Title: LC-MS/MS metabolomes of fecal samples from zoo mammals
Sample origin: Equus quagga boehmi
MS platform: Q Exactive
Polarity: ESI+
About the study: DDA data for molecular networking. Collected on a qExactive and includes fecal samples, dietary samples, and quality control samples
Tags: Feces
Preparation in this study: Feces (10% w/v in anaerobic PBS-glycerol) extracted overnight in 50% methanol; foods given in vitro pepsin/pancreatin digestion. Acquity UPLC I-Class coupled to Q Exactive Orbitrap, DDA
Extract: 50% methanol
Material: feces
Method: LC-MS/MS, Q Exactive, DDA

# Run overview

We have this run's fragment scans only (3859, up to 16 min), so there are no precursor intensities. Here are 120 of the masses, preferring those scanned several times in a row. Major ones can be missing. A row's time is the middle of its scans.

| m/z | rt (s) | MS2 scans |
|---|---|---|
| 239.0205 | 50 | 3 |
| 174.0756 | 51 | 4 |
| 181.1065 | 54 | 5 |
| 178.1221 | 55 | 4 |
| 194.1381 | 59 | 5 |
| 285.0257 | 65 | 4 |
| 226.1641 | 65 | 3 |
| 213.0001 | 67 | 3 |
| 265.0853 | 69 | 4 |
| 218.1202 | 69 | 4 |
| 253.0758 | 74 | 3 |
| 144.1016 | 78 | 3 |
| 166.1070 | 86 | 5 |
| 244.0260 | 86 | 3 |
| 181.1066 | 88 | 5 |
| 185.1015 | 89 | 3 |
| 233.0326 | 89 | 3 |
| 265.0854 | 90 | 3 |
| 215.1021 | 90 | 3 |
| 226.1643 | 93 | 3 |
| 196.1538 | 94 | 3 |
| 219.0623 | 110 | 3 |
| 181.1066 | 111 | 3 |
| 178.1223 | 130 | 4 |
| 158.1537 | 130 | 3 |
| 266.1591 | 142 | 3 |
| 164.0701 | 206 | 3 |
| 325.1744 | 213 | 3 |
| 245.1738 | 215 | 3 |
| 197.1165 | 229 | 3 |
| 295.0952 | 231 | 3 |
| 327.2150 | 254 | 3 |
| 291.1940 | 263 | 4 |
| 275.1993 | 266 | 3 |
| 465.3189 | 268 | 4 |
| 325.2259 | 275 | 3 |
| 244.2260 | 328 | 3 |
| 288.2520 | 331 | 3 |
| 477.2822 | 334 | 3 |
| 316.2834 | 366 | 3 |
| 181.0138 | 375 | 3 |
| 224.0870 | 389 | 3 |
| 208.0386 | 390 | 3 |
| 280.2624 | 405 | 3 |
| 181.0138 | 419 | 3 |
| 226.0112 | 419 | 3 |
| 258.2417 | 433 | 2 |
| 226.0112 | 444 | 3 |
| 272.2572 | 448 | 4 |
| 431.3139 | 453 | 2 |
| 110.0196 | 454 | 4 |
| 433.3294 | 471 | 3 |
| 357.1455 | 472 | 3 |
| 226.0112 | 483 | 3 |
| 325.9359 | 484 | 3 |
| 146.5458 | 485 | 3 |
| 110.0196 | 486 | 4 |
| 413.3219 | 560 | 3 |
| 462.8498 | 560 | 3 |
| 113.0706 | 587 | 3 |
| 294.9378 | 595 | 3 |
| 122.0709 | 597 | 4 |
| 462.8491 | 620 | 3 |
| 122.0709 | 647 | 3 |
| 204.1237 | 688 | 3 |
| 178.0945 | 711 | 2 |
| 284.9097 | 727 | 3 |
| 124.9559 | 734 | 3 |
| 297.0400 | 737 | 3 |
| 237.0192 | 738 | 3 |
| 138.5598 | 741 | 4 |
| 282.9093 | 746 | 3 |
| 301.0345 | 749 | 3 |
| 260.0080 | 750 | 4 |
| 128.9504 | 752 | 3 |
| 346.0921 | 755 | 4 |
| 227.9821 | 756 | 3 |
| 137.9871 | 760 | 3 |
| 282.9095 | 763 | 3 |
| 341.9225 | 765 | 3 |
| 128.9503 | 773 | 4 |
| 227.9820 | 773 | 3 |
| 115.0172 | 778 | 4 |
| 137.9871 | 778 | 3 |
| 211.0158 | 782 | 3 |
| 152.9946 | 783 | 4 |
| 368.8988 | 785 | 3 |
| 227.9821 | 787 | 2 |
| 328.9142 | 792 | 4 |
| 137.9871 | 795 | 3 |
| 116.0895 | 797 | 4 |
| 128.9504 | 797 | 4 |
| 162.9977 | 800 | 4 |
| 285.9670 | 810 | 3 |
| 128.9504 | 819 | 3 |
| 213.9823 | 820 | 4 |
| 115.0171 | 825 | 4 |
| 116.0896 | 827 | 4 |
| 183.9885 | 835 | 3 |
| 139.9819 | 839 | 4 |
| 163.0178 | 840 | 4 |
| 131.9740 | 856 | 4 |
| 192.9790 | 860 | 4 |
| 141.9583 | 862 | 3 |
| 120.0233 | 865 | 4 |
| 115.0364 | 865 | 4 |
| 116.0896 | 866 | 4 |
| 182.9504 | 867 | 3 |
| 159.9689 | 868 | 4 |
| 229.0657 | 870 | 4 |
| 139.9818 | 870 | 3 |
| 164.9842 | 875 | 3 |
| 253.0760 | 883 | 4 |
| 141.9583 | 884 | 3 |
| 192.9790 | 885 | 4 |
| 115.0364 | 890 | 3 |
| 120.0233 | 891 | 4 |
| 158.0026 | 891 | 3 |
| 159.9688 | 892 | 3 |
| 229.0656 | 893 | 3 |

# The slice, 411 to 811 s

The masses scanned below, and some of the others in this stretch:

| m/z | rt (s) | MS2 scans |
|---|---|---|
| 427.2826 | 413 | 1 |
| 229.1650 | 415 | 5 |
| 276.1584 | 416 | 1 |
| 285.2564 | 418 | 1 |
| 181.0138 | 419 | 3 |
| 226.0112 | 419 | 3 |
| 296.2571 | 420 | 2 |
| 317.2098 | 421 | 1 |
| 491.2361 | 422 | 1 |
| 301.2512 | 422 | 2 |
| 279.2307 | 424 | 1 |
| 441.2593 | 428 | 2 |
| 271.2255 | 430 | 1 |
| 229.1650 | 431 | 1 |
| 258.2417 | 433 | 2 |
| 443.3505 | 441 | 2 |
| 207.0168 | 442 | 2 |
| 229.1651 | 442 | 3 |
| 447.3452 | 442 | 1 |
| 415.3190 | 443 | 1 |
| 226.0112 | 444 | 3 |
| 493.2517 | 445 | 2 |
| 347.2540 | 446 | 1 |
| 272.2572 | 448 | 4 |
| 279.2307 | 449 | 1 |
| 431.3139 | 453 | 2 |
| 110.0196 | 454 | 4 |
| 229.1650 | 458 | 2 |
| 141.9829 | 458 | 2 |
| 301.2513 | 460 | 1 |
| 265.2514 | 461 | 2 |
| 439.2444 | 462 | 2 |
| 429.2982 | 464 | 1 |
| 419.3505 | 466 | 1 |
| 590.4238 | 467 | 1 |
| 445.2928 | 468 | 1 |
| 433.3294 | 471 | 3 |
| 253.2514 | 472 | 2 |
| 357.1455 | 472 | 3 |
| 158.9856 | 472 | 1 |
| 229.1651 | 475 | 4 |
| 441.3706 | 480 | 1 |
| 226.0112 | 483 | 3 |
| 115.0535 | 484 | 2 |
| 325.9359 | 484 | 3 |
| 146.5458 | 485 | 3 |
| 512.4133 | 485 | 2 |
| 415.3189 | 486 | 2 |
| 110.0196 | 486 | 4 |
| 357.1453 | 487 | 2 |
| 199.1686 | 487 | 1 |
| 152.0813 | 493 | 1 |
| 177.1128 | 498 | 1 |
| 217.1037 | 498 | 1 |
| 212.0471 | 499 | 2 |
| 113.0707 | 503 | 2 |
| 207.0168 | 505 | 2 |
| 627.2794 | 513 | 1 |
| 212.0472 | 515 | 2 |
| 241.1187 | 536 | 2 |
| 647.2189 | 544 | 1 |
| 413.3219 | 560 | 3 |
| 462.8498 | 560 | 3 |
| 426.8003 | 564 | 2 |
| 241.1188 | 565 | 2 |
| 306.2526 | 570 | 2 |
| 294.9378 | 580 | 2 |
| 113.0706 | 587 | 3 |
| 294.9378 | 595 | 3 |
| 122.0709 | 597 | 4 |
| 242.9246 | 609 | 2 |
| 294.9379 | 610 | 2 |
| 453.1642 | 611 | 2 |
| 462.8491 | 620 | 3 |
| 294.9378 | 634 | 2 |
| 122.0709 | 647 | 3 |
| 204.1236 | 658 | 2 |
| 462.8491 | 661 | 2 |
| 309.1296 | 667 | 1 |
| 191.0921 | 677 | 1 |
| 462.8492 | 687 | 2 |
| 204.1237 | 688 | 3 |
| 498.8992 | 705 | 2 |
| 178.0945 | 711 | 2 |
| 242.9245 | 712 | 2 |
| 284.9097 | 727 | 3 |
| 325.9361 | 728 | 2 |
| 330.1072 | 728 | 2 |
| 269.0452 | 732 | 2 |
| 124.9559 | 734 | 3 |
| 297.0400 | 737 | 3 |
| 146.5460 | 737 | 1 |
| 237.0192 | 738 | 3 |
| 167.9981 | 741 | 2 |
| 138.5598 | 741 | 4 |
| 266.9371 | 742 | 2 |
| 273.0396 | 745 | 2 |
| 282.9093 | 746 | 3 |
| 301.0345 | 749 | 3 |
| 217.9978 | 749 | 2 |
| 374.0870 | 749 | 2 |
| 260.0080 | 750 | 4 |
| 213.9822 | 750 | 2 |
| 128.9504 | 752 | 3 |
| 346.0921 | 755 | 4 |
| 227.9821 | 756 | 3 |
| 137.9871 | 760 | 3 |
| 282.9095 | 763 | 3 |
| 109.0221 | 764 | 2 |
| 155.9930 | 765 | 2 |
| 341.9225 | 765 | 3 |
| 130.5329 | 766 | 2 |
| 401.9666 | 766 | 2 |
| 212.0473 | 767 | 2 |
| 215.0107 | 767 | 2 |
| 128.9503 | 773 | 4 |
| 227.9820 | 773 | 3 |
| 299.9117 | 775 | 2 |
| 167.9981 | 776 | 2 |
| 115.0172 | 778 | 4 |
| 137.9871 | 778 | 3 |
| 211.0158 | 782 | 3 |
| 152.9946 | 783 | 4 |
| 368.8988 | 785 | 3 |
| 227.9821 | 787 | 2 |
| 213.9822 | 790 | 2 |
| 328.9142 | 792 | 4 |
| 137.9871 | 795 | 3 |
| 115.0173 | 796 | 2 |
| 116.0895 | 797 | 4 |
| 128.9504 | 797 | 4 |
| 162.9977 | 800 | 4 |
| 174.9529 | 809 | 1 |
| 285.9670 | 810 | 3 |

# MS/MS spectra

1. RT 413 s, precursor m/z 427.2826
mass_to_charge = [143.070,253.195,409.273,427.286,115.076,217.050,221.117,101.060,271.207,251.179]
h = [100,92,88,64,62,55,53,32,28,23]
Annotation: Best ion formula, uncertain: C27H39O4+. (p = 0.81).
Assigned peaks: 427.286 C27H39O4+ precursor | 409.273 C27H37O3+ loss of H2O | 271.207 C19H27O+ | 253.195 C19H25+ | 251.179 C19H23+ | 221.117 C13H17O3+ | 217.050 C12H9O4+ | 143.070 C7H11O3+ | 115.076 C6H11O2+ | 101.060 C5H9O2+

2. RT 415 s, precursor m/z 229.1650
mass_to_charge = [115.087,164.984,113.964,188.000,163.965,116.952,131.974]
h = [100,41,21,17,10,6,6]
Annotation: The ion is C10H21N4O2+. (p = 0.99).
Assigned peaks: 115.087 C5H11N2O+

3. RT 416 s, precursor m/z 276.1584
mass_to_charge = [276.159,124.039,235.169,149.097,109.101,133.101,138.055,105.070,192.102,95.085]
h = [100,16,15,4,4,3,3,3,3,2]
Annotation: The ion is C16H22NO3+. (p = 0.96).
Assigned peaks: 276.159 C16H22NO3+ precursor | 192.102 C11H14NO2+ loss of C5H8O | 149.097 C10H13O+ | 138.055 C7H8NO2+ | 133.101 C10H13+ | 124.039 C6H6NO2+ | 109.101 C8H13+ | 105.070 C8H9+ | 95.085 C7H11+

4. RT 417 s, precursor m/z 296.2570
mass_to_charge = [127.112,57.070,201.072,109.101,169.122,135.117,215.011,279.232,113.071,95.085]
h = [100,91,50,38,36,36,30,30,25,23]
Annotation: The ion is C18H34NO2+. (p = 0.99).
Assigned peaks: 279.232 C18H31O2+ loss of NH3 | 169.122 C10H17O2+ | 135.117 C10H15+ | 127.112 C8H15O+ | 109.101 C8H13+ | 95.085 C7H11+ | 57.070 C4H9+

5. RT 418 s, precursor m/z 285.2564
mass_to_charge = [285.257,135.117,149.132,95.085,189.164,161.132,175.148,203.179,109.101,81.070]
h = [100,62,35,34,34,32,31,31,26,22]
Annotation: The ion is C21H33+. (p = 1.00).
Assigned peaks: 285.257 C21H33+ precursor | 203.179 C15H23+ loss of C6H10 | 189.164 C14H21+ loss of C7H12 | 175.148 C13H19+ | 161.132 C12H17+ | 149.132 C11H17+ | 135.117 C10H15+ | 109.101 C8H13+ | 95.085 C7H11+ | 81.070 C6H9+

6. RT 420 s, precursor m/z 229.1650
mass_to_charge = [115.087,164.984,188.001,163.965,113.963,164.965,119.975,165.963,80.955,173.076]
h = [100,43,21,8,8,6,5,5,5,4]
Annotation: The ion is C10H21N4O2+. (p = 0.99).
Assigned peaks: 115.087 C5H11N2O+

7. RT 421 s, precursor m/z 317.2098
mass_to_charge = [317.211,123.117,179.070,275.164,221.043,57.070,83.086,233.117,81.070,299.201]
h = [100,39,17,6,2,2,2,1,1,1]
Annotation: The ion is C20H29O3+. (p = 1.00).
Assigned peaks: 317.211 C20H29O3+ precursor | 275.164 C17H23O3+ loss of C3H6 | 179.070 C10H11O3+ | 123.117 C9H15+ | 83.086 C6H11+ | 57.070 C4H9+

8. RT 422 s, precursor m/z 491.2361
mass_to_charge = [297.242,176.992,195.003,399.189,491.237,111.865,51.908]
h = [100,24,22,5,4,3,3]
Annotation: A weak lead: LPG 15:1, C21H41O9P, [M+Na]+. (p = 0.61).
Assigned peaks: 491.237 C21H41NaO9P+ precursor | 399.189 C18H33NaO6P+ loss of C3H8O3 | 297.242 C18H33O3+ | 195.003 C3H9NaO6P+ | 176.992 C3H7NaO5P+

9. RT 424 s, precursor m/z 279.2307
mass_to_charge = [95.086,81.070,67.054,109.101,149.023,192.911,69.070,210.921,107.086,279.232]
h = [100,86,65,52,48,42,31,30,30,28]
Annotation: The ion is C18H31O2+. (p = 1.00). Class: Fatty Acyls.
Assigned peaks: 279.232 C18H31O2+ precursor | 109.101 C8H13+ | 107.086 C8H11+ | 95.086 C7H11+ | 81.070 C6H9+ | 69.070 C5H9+ | 67.054 C5H7+

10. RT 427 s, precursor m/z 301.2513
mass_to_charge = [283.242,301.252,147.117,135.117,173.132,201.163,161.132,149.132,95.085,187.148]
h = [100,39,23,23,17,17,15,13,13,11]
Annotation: The ion is C21H33O+. (p = 1.00). Class: Steroids and steroid derivatives.
Assigned peaks: 301.252 C21H33O+ precursor | 283.242 C21H31+ loss of H2O | 201.163 C15H21+ | 187.148 C14H19+ | 173.132 C13H17+ | 161.132 C12H17+ | 149.132 C11H17+ | 147.117 C11H15+ | 135.117 C10H15+ | 95.085 C7H11+

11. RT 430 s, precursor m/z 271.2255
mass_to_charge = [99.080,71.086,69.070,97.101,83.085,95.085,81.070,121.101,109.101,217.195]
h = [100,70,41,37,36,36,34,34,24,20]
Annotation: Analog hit: FA 18:2;O | [M+H]+ | delta -26.0157 | -C2H2. That gives C16H30O3 ([M+H]+). Treat the relationship as a lead only.
Assigned peaks: 217.195 C16H25+ loss of 3 H2O | 121.101 C9H13+ | 109.101 C8H13+ | 99.080 C6H11O+ | 97.101 C7H13+ | 95.085 C7H11+ | 83.085 C6H11+ | 81.070 C6H9+ | 71.086 C5H11+ | 69.070 C5H9+

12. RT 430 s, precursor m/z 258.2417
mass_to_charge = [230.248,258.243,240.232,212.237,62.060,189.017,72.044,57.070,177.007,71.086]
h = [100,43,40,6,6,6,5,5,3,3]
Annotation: C15H32NO2+; most likely C15H31NO2 as [M+H]+. No structure assigned. (p = 0.92). Class: Carboxylic acids and derivatives.
Assigned peaks: 258.243 C15H32NO2+ precursor | 240.232 C15H30NO+ loss of H2O | 230.248 C14H32NO+ loss of CO | 212.237 C14H30N+ loss of CH2O2 | 72.044 C3H6NO+ | 62.060 C2H8NO+ | 57.070 C4H9+
Possible structures for C15H31NO2 [M+H]+ (probability): CCCCCCCCCCCCN(C=O)CCO (in silico), p=0.20 | not listed, p=0.80

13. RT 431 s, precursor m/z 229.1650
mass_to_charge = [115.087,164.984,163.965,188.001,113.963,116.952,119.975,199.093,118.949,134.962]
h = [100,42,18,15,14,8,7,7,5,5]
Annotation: The ion is C10H21N4O2+. (p = 0.99).
Assigned peaks: 115.087 C5H11N2O+

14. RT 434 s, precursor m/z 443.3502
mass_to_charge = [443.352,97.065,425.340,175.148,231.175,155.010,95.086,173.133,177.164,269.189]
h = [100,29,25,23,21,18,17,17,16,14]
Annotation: The ion is C29H47O3+. (p = 1.00).
Assigned peaks: 443.352 C29H47O3+ precursor | 425.340 C29H45O2+ loss of H2O | 269.189 C19H25O+ | 231.175 C16H23O+ | 177.164 C13H21+ | 175.148 C13H19+ | 173.133 C13H17+ | 97.065 C6H9O+ | 95.086 C7H11+

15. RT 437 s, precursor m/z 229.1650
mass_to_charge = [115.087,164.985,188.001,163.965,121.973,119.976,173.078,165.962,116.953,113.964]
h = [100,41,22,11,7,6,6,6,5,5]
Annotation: The ion is C10H21N4O2+. (p = 0.99).
Assigned peaks: 115.087 C5H11N2O+

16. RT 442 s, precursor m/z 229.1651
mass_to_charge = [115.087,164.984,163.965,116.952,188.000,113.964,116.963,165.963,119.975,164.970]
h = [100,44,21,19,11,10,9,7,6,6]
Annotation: The ion is C10H21N4O2+. (p = 0.99).
Assigned peaks: 115.087 C5H11N2O+

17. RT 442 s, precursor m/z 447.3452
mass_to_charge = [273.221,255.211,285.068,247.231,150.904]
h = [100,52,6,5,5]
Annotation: The ion is C28H47O4+. (p = 0.96).
Assigned peaks: 273.221 C19H29O+ | 255.211 C19H27+

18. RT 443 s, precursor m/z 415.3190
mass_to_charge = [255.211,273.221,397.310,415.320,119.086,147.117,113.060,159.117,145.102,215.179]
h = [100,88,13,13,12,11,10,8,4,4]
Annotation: The ion is C27H43O3+. (p = 1.00).
Assigned peaks: 415.320 C27H43O3+ precursor | 397.310 C27H41O2+ loss of H2O | 273.221 C19H29O+ | 255.211 C19H27+ | 215.179 C16H23+ | 159.117 C12H15+ | 147.117 C11H15+ | 145.102 C11H13+ | 119.086 C9H11+ | 113.060 C6H9O2+

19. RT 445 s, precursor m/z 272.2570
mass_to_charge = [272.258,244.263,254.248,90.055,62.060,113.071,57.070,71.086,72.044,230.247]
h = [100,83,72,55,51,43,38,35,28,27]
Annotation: NAE 14:0, C16H33NO2, [M+H]+; N-acylethanolamine by its class-specific fragments. Branching and the place of the chain on the backbone are not determined.
Assigned peaks: 272.258 C16H34NO2+ precursor | 254.248 C16H32NO+ loss of H2O | 244.263 C15H34NO+ loss of CO | 230.247 C14H32NO+ loss of C2H2O | 90.055 C3H8NO2+ | 72.044 C3H6NO+ | 71.086 C5H11+ | 62.060 C2H8NO+ | 57.070 C4H9+

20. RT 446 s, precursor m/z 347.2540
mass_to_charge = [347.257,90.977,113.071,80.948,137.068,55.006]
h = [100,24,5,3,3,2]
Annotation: The ion is C20H36NaO3+. This ion alone may not settle the call.

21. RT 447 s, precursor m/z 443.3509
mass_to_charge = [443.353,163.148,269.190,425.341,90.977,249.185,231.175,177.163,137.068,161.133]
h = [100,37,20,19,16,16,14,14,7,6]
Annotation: The ion is C29H47O3+. (p = 0.97).
Assigned peaks: 443.353 C29H47O3+ precursor | 425.341 C29H45O2+ loss of H2O | 269.190 C19H25O+ | 249.185 C16H25O2+ | 231.175 C16H23O+ | 177.163 C13H21+ | 163.148 C12H19+ | 161.133 C12H17+

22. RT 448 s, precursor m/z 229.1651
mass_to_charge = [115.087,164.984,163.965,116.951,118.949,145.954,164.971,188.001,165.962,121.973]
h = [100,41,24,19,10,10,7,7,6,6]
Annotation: The ion is C10H21N4O2+. (p = 0.99).
Assigned peaks: 115.087 C5H11N2O+

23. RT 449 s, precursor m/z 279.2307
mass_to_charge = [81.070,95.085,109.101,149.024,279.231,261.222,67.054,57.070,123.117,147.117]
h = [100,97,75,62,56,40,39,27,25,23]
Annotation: The ion is C18H31O2+. (p = 1.00). Class: Fatty Acyls.
Assigned peaks: 279.231 C18H31O2+ precursor | 261.222 C18H29O+ loss of H2O | 147.117 C11H15+ | 123.117 C9H15+ | 109.101 C8H13+ | 95.085 C7H11+ | 81.070 C6H9+ | 67.054 C5H7+ | 57.070 C4H9+

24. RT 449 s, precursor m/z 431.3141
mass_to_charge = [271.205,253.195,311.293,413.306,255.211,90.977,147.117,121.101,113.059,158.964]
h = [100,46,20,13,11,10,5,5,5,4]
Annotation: The ion is C27H43O4+. (p = 1.00). Class: Steroids and steroid derivatives.
Assigned peaks: 413.306 C27H41O3+ loss of H2O | 311.293 C20H39O2+ | 271.205 C19H27O+ | 255.211 C19H27+ | 253.195 C19H25+ | 147.117 C11H15+ | 121.101 C9H13+ | 113.059 C6H9O2+

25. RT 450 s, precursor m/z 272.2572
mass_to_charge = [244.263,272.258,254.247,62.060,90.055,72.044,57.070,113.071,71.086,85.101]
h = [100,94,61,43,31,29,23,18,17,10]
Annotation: Level 3: NAE 14:0 | C16H33NO2 | [M+H]+. Branching and the place of the chain on the backbone are not determined.
Assigned peaks: 272.258 C16H34NO2+ precursor | 254.247 C16H32NO+ loss of H2O | 244.263 C15H34NO+ loss of CO | 90.055 C3H8NO2+ | 85.101 C6H13+ | 72.044 C3H6NO+ | 71.086 C5H11+ | 62.060 C2H8NO+ | 57.070 C4H9+

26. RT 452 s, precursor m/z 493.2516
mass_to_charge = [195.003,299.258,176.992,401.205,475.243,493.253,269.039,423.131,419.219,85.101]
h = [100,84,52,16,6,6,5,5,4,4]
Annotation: Lipid LPG 15:0 (C21H43O9P, [M+Na]+); chains and positions are not fixed. (p = 0.94).
Assigned peaks: 493.253 C21H43NaO9P+ precursor | 475.243 C21H41NaO8P+ loss of H2O | 419.219 C20H36O7P+ | 401.205 C18H35NaO6P+ loss of C3H8O3 | 299.258 C18H35O3+ | 269.039 C6H15NaO8P+ | 195.003 C3H9NaO6P+ | 176.992 C3H7NaO5P+

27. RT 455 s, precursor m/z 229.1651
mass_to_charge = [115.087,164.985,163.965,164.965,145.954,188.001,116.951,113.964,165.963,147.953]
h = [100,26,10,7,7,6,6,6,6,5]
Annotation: The ion is C10H21N4O2+. (p = 0.99).
Assigned peaks: 115.087 C5H11N2O+

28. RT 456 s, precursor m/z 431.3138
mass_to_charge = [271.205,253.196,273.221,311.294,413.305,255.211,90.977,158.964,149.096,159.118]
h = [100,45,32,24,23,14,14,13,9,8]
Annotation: The ion is C27H43O4+. (p = 1.00). Class: Steroids and steroid derivatives.
Assigned peaks: 413.305 C27H41O3+ loss of H2O | 311.294 C20H39O2+ | 273.221 C19H29O+ | 271.205 C19H27O+ | 255.211 C19H27+ | 253.196 C19H25+ | 149.096 C10H13O+

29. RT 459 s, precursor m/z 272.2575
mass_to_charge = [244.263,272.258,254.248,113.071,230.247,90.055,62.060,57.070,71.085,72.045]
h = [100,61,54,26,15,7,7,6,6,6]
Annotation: C16H34NO2+; most likely C16H33NO2 as [M+H]+. No structure assigned. (p = 0.83).
Assigned peaks: 272.258 C16H34NO2+ precursor | 254.248 C16H32NO+ loss of H2O | 244.263 C15H34NO+ loss of CO | 230.247 C14H32NO+ loss of C2H2O | 90.055 C3H8NO2+ | 72.045 C3H6NO+ | 71.085 C5H11+ | 62.060 C2H8NO+ | 57.070 C4H9+

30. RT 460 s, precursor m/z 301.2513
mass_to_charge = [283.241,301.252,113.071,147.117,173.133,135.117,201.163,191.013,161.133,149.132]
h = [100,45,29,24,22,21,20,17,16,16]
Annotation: The ion is C21H33O+. (p = 1.00). Class: Steroids and steroid derivatives.
Assigned peaks: 301.252 C21H33O+ precursor | 283.241 C21H31+ loss of H2O | 201.163 C15H21+ | 173.133 C13H17+ | 161.133 C12H17+ | 149.132 C11H17+ | 147.117 C11H15+ | 135.117 C10H15+
Possible structures (probability): CC(=O)C1CCC2C3CC=C4CCCCC4(C)C3CCC12C as [M+H]+, p=0.07 | 3alpha-hydroxy-5alpha-pregnan-20-one, CC(=O)C1CCC2C3CCC4CC(O)CCC4(C)C3CCC12C as [M+H-H2O]+, p=0.05 | not listed, p=0.88

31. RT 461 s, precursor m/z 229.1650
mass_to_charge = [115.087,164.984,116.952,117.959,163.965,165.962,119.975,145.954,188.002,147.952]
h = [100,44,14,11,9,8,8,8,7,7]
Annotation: The ion is C10H21N4O2+. (p = 0.99).
Assigned peaks: 115.087 C5H11N2O+

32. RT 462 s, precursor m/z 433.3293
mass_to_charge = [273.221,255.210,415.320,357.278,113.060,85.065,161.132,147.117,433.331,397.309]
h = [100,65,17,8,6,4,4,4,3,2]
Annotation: The ion is C27H45O4+. (p = 1.00).
Assigned peaks: 433.331 C27H45O4+ precursor | 415.320 C27H43O3+ loss of H2O | 357.278 C24H37O2+ loss of C3H8O2 | 273.221 C19H29O+ | 255.210 C19H27+ | 113.060 C6H9O2+ | 85.065 C5H9O+

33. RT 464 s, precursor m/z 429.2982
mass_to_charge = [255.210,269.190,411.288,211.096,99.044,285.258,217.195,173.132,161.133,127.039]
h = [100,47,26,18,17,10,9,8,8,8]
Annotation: The ion is C27H41O4+. Possibly formed in the source. (p = 0.99).
Assigned peaks: 411.288 C27H39O3+ loss of H2O | 285.258 C21H33+ | 269.190 C19H25O+ | 255.210 C19H27+ | 217.195 C16H25+ | 211.096 C11H15O4+ | 173.132 C13H17+ | 161.133 C12H17+ | 127.039 C6H7O3+ | 99.044 C5H7O2+

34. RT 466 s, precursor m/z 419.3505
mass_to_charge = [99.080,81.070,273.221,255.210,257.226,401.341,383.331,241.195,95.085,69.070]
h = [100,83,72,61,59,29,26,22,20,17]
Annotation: The ion is C27H47O3+. (p = 1.00). Class: Steroids and steroid derivatives.
Assigned peaks: 401.341 C27H45O2+ loss of H2O | 383.331 C27H43O+ loss of 2 H2O | 273.221 C19H29O+ | 257.226 C19H29+ | 99.080 C6H11O+ | 95.085 C7H11+ | 81.070 C6H9+ | 69.070 C5H9+

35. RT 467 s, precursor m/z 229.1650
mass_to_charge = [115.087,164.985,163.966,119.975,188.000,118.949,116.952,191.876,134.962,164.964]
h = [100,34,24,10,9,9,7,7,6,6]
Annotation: The ion is C10H21N4O2+. (p = 0.99).
Assigned peaks: 115.087 C5H11N2O+

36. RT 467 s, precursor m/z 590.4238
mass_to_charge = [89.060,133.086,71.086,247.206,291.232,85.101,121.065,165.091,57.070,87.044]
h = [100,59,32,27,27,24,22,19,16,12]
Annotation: Level 3: related to the [M+NH4]+ ion of Nonoxynol-9, CCCCCCCCCc1ccc(OCCOCCOCCOCCOCCOCCOCCOCCOCCO)cc1, with -C2H4O (-44.0262 Da). Likely C31H56O9, observed as [M+NH4]+. The formula is firmer than the structure.
Assigned peaks: 291.232 C19H31O2+ | 247.206 C17H27O+ | 165.091 C10H13O2+ | 121.065 C8H9O+ | 87.044 C4H7O2+ | 85.101 C6H13+ | 71.086 C5H11+ | 57.070 C4H9+

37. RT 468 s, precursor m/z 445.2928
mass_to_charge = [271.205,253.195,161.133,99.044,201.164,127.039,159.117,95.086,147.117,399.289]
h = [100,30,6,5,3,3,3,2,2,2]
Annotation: The ion is C27H41O5+. (p = 1.00). Class: Steroids and steroid derivatives.
Assigned peaks: 271.205 C19H27O+ | 253.195 C19H25+ | 161.133 C12H17+ | 99.044 C5H7O2+

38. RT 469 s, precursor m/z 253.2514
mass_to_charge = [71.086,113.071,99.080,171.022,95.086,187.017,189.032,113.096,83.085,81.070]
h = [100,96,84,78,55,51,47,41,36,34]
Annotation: The ion is C17H33O+. (p = 0.98).
Assigned peaks: 113.096 C7H13O+ | 99.080 C6H11O+ | 95.086 C7H11+ | 83.085 C6H11+ | 81.070 C6H9+ | 71.086 C5H11+

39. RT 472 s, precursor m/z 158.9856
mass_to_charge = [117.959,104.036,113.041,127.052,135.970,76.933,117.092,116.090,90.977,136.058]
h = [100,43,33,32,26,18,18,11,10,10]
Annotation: No formula scored well. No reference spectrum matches.

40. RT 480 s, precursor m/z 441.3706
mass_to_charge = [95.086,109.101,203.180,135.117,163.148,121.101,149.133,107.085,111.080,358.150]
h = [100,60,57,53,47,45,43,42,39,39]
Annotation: The ion is C30H49O2+. (p = 1.00). Class: Prenol lipids.
Assigned peaks: 203.180 C15H23+ | 163.148 C12H19+ | 149.133 C11H17+ | 135.117 C10H15+ | 121.101 C9H13+ | 111.080 C7H11O+ | 109.101 C8H13+ | 107.085 C8H11+ | 95.086 C7H11+

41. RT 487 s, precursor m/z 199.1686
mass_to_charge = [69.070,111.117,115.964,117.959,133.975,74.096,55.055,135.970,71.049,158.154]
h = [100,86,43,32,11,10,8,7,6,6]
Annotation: The ion is C12H23O2+. (p = 0.95).
Assigned peaks: 111.117 C8H15+ loss of C4H8O2 | 71.049 C4H7O+ | 69.070 C5H9+ | 55.055 C4H7+

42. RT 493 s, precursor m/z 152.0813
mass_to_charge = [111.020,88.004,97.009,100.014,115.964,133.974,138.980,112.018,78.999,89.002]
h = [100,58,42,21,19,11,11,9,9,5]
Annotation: Best ion formula, uncertain: C7H10N3O+. This spectrum alone may not be enough to confirm it. Much of the strong signal is not assigned to this ion.

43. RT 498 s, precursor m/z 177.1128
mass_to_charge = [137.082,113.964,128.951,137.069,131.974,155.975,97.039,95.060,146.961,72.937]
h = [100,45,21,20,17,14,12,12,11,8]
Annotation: Best ion formula, uncertain: C9H13N4+. Much of the strong signal is not assigned to this ion.

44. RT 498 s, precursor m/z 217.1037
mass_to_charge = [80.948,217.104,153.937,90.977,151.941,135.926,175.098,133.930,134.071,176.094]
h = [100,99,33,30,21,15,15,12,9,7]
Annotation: Likely inorganic or metal-containing ion. (p = 0.80)

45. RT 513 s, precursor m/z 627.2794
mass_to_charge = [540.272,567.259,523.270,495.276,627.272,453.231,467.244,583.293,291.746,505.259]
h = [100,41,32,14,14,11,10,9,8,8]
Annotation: [M+H]+ of C35H38N4O7, probably CCC1c2cc3[nH]c4c(c3C)C(=O)C(O)(C(=O)OC)c4c3nc(cc4[nH]c(cc(n2)C1C)c(C(C)=O)c4C)C(C)C3CCC(=O)O. (p = 0.73).
Assigned peaks: 583.293 C34H39N4O5+ loss of CO2 | 567.259 C33H35N4O5+ loss of C2H4O2 | 453.231 C33H29N2+
Possible structures for C35H38N4O7 [M+H]+ (probability): CCC1c2cc3[nH]c4c(c3C)C(=O)C(O)(C(=O)OC)c4c3nc(cc4[nH]c(cc(n2)C1C)c(C(C)=O)c4C)C(C)C3CCC(=O)O, p=0.73 | not listed, p=0.27

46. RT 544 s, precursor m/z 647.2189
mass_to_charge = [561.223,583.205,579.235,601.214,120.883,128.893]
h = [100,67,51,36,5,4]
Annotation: Mass differences fit CH2O2 to 601.214, CH2O2 + H2O to 583.205. Formula candidates: C32H36N2NaO11+, score 0.29. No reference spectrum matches.

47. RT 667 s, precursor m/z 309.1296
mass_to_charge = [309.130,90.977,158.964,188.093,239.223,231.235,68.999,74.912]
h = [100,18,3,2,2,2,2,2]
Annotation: Likely siloxane background ion. A better scan would help confirm this. (p = 0.93)

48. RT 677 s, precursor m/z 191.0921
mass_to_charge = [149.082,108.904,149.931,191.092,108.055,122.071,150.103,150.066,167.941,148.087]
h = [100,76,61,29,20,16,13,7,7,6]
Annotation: The ion is C9H11N4O+.

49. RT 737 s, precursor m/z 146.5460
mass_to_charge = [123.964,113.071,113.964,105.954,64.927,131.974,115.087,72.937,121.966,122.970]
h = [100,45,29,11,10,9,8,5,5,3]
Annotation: Likely inorganic or metal-containing ion. (p = 0.80)

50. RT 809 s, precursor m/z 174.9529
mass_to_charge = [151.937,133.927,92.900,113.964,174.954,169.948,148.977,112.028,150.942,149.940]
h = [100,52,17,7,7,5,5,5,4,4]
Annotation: Likely inorganic or metal-containing ion. (p = 0.80)

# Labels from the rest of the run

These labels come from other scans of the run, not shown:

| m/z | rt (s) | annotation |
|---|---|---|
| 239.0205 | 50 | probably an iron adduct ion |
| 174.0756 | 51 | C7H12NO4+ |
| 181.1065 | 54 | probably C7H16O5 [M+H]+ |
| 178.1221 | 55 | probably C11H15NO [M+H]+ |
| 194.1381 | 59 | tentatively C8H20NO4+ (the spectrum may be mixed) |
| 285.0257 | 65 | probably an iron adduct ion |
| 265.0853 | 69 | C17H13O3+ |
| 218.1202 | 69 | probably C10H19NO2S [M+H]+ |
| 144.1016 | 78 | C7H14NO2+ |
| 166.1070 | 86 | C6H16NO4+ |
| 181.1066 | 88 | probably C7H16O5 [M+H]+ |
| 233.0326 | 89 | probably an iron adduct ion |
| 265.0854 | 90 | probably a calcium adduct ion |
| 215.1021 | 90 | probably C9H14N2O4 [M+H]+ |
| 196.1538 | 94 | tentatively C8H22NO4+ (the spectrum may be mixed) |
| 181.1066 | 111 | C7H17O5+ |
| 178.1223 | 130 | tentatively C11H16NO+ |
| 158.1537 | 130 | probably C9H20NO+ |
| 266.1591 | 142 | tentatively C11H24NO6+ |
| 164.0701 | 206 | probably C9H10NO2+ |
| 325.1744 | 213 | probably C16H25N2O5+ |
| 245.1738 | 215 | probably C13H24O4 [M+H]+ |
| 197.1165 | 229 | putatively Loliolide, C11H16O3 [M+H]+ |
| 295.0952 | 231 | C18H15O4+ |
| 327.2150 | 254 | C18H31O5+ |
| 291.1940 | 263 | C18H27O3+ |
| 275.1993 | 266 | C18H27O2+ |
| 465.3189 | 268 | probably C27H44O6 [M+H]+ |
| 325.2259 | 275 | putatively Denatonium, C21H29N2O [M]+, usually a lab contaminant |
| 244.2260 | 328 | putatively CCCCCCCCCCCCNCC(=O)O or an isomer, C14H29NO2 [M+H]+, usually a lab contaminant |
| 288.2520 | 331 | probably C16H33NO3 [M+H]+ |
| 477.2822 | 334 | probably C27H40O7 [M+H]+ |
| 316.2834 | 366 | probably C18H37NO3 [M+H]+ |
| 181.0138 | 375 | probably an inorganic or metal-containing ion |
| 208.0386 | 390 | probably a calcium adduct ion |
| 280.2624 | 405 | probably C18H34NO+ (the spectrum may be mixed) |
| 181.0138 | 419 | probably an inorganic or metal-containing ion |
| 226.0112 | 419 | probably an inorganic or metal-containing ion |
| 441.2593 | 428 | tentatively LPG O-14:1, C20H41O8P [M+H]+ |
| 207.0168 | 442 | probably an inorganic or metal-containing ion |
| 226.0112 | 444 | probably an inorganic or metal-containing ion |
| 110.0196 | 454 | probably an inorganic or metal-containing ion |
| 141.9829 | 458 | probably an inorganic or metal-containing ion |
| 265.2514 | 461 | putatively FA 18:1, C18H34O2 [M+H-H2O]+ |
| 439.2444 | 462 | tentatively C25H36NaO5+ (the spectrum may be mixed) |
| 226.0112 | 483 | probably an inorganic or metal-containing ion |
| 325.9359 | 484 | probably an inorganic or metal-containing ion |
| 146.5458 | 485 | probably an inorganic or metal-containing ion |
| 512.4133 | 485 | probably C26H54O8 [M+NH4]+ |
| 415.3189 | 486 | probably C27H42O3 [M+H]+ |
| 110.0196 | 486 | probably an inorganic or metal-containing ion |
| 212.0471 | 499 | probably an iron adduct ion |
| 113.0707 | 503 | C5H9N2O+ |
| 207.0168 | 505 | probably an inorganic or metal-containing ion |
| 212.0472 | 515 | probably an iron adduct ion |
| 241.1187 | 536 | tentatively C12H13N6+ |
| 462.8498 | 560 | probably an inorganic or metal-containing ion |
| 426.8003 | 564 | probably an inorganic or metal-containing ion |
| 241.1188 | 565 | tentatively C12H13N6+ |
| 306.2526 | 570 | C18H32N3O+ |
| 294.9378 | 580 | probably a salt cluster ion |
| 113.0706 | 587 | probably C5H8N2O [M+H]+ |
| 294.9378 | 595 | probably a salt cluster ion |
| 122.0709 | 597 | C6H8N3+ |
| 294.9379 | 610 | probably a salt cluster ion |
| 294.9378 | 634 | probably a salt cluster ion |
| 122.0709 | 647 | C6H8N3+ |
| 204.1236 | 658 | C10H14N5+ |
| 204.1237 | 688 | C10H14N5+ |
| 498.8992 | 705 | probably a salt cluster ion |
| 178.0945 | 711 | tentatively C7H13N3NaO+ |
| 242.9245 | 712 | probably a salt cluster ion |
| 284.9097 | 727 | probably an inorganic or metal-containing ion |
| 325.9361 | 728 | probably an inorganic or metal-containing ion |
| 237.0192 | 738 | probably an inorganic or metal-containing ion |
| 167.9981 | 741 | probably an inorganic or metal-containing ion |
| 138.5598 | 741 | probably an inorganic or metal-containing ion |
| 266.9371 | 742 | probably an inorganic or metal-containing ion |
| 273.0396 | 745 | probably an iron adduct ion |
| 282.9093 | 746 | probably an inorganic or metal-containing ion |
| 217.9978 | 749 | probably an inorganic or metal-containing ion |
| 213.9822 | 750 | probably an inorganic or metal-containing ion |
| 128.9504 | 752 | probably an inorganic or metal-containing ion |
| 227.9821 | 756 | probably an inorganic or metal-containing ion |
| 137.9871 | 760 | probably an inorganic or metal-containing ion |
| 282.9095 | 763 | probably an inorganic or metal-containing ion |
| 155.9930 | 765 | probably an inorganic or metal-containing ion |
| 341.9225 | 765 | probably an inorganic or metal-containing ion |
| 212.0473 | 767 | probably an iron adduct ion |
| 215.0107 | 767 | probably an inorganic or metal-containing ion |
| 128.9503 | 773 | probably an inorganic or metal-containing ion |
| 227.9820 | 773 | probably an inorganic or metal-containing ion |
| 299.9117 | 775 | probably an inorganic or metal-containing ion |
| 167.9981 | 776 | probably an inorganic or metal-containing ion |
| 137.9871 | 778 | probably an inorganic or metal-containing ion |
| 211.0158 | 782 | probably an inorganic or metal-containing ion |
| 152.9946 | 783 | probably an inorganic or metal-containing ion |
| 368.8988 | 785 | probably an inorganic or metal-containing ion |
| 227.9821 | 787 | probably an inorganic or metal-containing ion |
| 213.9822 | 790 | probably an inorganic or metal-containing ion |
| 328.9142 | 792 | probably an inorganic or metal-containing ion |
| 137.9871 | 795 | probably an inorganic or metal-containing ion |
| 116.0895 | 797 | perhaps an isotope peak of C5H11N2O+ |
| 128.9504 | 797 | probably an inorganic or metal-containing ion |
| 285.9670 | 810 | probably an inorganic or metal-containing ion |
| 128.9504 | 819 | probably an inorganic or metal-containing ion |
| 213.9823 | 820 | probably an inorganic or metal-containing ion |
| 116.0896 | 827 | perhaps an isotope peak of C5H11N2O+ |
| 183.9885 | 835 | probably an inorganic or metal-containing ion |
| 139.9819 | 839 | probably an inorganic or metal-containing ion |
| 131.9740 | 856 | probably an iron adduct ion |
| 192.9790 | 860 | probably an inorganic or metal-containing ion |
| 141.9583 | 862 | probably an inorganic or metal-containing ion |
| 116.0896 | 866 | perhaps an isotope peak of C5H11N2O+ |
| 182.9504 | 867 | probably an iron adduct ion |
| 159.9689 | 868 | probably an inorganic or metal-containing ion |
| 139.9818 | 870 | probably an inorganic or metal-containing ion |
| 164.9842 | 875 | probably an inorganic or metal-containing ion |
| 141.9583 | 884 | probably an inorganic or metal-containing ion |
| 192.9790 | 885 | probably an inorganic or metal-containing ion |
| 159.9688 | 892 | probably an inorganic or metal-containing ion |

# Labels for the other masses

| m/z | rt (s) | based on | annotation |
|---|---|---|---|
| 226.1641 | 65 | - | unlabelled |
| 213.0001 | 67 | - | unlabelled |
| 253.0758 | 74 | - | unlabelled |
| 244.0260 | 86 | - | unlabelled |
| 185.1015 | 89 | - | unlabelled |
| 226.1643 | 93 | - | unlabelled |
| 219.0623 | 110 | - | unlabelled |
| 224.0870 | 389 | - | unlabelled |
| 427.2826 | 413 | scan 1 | tentatively C27H39O4+ |
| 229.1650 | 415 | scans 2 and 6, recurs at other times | C10H21N4O2+ (perhaps background, or a peak's tail) |
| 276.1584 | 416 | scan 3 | C16H22NO3+ |
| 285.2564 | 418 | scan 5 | C21H33+ |
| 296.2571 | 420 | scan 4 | C18H34NO2+ |
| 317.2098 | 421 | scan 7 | C20H29O3+ |
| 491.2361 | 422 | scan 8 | tentatively LPG 15:1, C21H41O9P [M+Na]+ |
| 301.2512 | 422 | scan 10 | C21H33O+ |
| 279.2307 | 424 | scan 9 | C18H31O2+ |
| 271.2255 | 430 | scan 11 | probably C16H30O3 [M+H]+ |
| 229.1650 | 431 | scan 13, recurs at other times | C10H21N4O2+ (perhaps background, or a peak's tail) |
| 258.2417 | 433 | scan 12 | probably C15H31NO2 [M+H]+ |
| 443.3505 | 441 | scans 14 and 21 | C29H47O3+ |
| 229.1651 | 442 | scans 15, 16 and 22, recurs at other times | C10H21N4O2+ (perhaps background, or a peak's tail) |
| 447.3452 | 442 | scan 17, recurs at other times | C28H47O4+ (perhaps background, or a peak's tail) |
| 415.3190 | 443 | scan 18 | C27H43O3+ |
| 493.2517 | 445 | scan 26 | LPG 15:0, C21H43O9P [M+Na]+ |
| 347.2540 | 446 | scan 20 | probably C20H36NaO3+ |
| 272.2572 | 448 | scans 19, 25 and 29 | NAE 14:0, C16H33NO2 [M+H]+ |
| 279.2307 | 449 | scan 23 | C18H31O2+ |
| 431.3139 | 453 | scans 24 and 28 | C27H43O4+ |
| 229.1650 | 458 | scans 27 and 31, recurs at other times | C10H21N4O2+ (perhaps background, or a peak's tail) |
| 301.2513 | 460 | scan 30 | C21H33O+ |
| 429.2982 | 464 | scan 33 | C27H41O4+ |
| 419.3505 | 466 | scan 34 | C27H47O3+ |
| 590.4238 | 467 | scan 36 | probably C31H56O9 [M+NH4]+ |
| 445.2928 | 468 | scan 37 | C27H41O5+ |
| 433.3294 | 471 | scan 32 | C27H45O4+ |
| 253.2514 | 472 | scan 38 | C17H33O+ |
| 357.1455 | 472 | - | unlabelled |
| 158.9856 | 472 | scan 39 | unlabelled |
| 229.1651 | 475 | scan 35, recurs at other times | C10H21N4O2+ (perhaps background, or a peak's tail) |
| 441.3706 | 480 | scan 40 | C30H49O2+ |
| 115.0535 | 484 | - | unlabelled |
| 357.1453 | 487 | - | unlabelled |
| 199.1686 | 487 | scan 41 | C12H23O2+ |
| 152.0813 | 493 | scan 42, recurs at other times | tentatively C7H10N3O+ (the spectrum may be mixed) (perhaps background, or a peak's tail) |
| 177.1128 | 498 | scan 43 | tentatively C9H13N4+ (the spectrum may be mixed) |
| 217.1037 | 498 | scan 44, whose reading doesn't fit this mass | unlabelled |
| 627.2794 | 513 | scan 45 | likely CCC1c2cc3[nH]c4c(c3C)C(=O)C(O)(C(=O)OC)c4c3nc(cc4[nH]c(cc(n2)C1C)c(C(C)=O)c4C)C(C)C3CCC(=O)O, C35H38N4O7 [M+H]+ |
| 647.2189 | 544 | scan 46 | unlabelled |
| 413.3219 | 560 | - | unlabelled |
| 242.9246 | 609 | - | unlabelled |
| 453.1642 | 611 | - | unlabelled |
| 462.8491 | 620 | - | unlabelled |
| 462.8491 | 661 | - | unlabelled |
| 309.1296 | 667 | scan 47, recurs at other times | probably a siloxane background ion (perhaps background, or a peak's tail) |
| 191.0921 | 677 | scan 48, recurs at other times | probably C9H11N4O+ (perhaps background, or a peak's tail) |
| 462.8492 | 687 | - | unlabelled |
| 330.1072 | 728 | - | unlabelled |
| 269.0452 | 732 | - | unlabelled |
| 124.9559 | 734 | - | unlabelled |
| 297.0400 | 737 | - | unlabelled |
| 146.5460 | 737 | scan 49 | probably an inorganic or metal-containing ion |
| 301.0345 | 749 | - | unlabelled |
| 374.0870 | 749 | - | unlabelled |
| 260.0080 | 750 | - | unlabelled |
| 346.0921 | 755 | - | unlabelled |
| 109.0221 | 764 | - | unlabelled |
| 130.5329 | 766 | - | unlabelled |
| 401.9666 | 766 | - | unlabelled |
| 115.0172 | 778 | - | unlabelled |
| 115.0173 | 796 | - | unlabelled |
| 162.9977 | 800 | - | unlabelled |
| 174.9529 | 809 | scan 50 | probably an inorganic or metal-containing ion |
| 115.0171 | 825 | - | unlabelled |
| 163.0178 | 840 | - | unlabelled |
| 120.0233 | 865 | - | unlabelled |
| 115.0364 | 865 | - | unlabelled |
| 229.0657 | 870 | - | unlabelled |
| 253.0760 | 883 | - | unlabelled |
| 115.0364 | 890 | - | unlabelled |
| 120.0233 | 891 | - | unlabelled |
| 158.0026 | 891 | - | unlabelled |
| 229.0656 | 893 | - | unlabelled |